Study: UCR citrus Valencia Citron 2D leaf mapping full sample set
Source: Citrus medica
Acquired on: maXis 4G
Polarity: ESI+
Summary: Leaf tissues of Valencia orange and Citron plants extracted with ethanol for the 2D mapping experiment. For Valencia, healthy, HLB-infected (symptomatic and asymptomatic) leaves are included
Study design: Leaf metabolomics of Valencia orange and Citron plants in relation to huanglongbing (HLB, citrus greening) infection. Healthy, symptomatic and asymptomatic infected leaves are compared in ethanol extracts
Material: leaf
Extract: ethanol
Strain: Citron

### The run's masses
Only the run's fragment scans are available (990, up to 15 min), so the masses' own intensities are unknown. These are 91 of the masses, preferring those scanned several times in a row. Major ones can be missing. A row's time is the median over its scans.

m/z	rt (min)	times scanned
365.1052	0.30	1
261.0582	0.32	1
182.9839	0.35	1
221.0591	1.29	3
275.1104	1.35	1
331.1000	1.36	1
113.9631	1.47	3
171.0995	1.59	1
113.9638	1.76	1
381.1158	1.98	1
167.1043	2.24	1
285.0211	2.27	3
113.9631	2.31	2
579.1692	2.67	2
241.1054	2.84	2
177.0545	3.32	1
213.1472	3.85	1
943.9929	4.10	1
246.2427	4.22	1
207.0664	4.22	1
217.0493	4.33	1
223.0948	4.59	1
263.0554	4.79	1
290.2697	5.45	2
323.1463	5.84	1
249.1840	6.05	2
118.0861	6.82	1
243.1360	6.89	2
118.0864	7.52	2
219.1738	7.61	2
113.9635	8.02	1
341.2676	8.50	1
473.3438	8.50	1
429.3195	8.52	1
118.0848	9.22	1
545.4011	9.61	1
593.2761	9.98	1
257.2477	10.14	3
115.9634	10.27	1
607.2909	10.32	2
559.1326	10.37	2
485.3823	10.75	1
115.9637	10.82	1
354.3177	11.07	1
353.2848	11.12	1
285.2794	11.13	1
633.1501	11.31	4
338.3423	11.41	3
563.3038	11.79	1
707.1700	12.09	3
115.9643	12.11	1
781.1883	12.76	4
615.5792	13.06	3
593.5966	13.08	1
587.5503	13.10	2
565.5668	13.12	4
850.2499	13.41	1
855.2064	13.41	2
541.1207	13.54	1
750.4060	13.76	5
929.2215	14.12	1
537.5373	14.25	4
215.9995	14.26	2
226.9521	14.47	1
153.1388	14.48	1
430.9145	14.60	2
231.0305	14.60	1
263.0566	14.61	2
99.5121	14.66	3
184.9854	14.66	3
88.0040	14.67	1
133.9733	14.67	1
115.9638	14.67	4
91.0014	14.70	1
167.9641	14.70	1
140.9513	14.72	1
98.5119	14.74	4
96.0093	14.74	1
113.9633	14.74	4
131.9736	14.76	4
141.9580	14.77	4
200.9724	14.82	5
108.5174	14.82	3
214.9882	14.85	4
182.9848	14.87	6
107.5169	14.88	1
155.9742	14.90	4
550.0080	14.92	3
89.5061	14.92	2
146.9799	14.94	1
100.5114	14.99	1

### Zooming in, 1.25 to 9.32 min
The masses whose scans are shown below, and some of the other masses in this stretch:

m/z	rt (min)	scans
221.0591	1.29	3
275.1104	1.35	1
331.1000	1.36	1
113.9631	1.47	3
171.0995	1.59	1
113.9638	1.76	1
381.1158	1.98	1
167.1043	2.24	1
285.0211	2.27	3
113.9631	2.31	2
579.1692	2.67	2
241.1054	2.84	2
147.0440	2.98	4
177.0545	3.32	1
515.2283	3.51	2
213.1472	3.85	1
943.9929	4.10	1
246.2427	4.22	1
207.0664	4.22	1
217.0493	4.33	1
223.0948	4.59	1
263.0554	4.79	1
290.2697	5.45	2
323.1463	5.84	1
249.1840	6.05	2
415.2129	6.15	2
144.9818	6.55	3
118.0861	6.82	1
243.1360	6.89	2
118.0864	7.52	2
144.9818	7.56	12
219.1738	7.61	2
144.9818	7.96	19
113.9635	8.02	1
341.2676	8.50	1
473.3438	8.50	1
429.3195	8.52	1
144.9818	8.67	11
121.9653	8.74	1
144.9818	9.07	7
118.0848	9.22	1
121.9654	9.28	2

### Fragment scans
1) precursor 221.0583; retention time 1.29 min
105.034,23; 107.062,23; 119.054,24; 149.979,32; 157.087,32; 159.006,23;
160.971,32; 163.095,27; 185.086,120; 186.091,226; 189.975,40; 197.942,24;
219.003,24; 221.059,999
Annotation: The ion is C10H10ClN4+. A better scan would help confirm this.

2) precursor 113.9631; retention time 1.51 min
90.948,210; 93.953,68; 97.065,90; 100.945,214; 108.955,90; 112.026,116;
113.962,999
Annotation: Reads as inorganic or metal-containing ion. A better scan would help confirm this.

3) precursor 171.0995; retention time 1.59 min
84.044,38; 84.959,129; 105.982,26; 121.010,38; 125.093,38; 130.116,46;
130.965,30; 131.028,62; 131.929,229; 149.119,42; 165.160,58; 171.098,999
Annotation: The ion is C7H16NaO3+. This ion alone may not settle the call.

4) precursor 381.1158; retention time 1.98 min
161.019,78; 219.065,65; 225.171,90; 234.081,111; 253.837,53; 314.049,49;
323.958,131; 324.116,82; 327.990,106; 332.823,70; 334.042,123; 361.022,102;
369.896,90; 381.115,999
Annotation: Ion formula probably C16H22NaO9+. A better scan would help confirm this.

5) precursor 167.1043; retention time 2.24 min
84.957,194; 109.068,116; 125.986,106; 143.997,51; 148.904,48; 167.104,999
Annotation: Ion formula probably C6H11N6+. A better scan would help confirm this.

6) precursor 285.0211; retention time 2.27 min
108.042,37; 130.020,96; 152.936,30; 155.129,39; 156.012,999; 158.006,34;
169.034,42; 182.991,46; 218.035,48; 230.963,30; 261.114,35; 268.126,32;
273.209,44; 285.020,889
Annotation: [M+H]+ of C10H9ClN4O2S; best candidate, uncertain: Sulfachloropyridazine, Nc1ccc(S(=O)(=O)Nc2ccc(Cl)nn2)cc1. Likely class: Benzene and substituted derivatives.
Chance of each structure for C10H9ClN4O2S [M+H]+:
- Sulfachloropyridazine, Nc1ccc(S(=O)(=O)Nc2ccc(Cl)nn2)cc1, p=0.53
- Sulfaclozine, Nc1ccc(S(=O)(=O)Nc2cncc(Cl)n2)cc1, p=0.19
- something else, p=0.28
Fragment ions:
- 285.020: C10H10ClN4O2S+ (precursor)
- 156.012: C6H6NO2S+

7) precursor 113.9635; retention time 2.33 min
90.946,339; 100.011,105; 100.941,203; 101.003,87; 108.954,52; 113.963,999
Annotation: Reads as inorganic or metal-containing ion. A better scan would help confirm this.

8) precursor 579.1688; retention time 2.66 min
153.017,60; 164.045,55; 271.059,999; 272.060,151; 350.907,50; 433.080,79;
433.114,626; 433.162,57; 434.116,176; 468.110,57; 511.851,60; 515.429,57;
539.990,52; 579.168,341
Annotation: Ion C27H31O14+, likely [M+H]+ of C27H30O14; structure open.
Fragment ions:
- 579.168: C27H31O14+ (precursor)
- 433.162: C26H25O6+
- 433.114: C21H21O10+
- 271.059: C15H11O5+
- 153.017: C7H5O4+

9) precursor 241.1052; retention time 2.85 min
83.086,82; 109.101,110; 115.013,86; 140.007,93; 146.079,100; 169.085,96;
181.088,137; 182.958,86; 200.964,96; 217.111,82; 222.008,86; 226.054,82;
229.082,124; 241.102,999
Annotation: The ion is C10H18NaO5+. This ion alone may not settle the call.

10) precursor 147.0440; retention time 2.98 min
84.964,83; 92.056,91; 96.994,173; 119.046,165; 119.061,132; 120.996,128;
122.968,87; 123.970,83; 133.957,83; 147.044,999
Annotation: Ion formula probably C9H7O2+.

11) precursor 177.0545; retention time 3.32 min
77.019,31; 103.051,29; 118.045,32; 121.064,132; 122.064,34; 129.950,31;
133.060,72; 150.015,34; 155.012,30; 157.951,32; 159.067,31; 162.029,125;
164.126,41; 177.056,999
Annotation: Tentatively herniarin, COc1ccc2ccc(=O)oc2c1 or a related isomer (C10H8O3, [M+H]+).

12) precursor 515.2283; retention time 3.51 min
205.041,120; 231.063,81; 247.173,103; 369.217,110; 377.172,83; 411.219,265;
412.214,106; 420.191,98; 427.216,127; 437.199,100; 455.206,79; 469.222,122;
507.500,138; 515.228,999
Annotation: Ion formula probably C28H35O9+.

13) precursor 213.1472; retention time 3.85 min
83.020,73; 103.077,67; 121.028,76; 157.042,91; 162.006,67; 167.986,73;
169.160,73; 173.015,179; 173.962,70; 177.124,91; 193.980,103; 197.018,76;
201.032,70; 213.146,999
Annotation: Ion formula probably C12H21O3+. A better scan would help confirm this.

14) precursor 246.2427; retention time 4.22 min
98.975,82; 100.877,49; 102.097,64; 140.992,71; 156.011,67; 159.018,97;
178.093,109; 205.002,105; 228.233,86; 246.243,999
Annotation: Ion C14H32NO2+, likely [M+H]+ of C14H31NO2; structure open.

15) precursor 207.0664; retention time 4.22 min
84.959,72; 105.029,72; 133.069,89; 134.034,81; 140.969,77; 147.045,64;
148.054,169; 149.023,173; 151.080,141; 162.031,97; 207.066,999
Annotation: Ion formula probably C11H11O4+.

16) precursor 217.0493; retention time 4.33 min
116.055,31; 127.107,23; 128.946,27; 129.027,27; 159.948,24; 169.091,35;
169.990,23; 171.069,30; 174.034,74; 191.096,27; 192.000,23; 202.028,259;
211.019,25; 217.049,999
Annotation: Ion formula probably C12H9O4+.

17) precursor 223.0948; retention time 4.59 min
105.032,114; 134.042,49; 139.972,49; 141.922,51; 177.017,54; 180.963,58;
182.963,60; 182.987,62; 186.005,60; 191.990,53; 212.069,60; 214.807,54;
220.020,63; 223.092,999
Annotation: Ion formula probably C10H16NaO4+. This ion alone may not settle the call.

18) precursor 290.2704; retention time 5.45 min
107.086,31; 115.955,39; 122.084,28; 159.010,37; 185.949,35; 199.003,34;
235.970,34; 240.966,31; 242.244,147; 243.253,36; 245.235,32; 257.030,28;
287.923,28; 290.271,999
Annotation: Ion formula probably C16H36NO3+. A better scan would help confirm this.

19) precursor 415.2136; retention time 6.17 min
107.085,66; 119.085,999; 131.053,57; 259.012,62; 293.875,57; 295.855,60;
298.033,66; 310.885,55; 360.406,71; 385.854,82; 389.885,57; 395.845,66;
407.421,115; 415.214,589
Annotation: Ion formula probably C24H31O6+.
Fragment ions:
- 415.214: C24H31O6+ (precursor)
- 119.085: C9H11+
- 107.085: C8H11+

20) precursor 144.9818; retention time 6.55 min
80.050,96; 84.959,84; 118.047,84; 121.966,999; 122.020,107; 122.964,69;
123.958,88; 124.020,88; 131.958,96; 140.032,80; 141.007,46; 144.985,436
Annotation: Reads as inorganic or metal-containing ion.

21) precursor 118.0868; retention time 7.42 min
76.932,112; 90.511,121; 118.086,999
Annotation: Ion formula probably C5H12NO2+. A better scan would help confirm this.

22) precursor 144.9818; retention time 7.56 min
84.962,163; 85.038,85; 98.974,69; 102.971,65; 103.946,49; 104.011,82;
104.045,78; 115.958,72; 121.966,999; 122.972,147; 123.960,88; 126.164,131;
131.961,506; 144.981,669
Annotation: Reads as inorganic or metal-containing ion.

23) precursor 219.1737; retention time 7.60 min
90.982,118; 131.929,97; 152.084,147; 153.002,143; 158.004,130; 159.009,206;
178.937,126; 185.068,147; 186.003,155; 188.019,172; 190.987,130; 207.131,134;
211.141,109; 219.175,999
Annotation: Ion formula probably C15H23O+. A better scan would help confirm this. Some main peaks are unassigned, so the spectrum may be mixed.

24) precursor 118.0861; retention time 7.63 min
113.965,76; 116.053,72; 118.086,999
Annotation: The ion is C5H12NO2+. A better scan would help confirm this.

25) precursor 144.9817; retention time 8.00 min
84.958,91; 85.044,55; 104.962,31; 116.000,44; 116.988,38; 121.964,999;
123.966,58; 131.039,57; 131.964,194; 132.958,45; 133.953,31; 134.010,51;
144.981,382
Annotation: Reads as inorganic or metal-containing ion.

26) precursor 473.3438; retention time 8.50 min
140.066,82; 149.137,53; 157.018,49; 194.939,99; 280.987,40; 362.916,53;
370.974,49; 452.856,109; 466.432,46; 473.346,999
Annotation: The ion is C24H50NaO7+. This ion alone may not settle the call.

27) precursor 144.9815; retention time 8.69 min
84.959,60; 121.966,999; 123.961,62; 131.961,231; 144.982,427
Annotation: Reads as inorganic or metal-containing ion.

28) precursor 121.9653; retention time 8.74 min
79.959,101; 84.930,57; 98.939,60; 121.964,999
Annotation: Reads as inorganic or metal-containing ion. A better scan would help confirm this.

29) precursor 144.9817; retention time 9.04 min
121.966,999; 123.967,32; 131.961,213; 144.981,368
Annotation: Reads as inorganic or metal-containing ion.

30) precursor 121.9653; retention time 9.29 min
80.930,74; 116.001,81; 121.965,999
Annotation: Reads as inorganic or metal-containing ion. A better scan would help confirm this.

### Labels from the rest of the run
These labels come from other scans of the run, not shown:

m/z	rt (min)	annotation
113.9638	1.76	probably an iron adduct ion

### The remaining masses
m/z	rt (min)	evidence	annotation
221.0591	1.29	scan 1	probably C10H10ClN4+
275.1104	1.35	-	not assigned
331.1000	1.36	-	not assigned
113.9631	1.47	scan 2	probably an inorganic or metal-containing ion
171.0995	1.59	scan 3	probably C7H16NaO3+
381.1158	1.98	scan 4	tentatively C16H22NaO9+
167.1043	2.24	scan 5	tentatively C6H11N6+
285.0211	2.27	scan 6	tentatively Sulfachloropyridazine, C10H9ClN4O2S [M+H]+, often an added standard
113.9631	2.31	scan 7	probably an inorganic or metal-containing ion
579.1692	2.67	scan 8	probably C27H30O14 [M+H]+
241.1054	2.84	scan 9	probably C10H18NaO5+
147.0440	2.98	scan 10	tentatively C9H7O2+
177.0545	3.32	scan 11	tentatively herniarin or an isomer, C10H8O3 [M+H]+
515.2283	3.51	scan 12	tentatively C28H35O9+
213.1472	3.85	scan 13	tentatively C12H21O3+
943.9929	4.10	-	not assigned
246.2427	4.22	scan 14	probably C14H31NO2 [M+H]+
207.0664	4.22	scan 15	tentatively C11H11O4+
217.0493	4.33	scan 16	tentatively C12H9O4+
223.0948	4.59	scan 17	tentatively C10H16NaO4+
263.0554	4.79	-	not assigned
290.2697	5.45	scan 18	tentatively C16H36NO3+
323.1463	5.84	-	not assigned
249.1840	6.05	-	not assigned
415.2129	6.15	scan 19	tentatively C24H31O6+
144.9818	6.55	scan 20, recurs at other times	probably an inorganic or metal-containing ion (perhaps background, or a peak's tail)
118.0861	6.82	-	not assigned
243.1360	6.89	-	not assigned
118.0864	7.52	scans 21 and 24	tentatively C5H12NO2+
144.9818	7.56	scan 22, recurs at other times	probably an inorganic or metal-containing ion (perhaps background, or a peak's tail)
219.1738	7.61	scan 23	tentatively C15H23O+ (the spectrum may be mixed)
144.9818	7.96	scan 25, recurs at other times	probably an inorganic or metal-containing ion (perhaps background, or a peak's tail)
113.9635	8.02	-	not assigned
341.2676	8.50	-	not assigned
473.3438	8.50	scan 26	probably C24H50NaO7+
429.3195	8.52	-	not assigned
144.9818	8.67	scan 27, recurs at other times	probably an inorganic or metal-containing ion (perhaps background, or a peak's tail)
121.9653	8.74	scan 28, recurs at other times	probably an inorganic or metal-containing ion (perhaps background, or a peak's tail)
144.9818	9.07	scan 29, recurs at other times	probably an inorganic or metal-containing ion (perhaps background, or a peak's tail)
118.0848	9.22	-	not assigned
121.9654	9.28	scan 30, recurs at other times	probably an inorganic or metal-containing ion (perhaps background, or a peak's tail)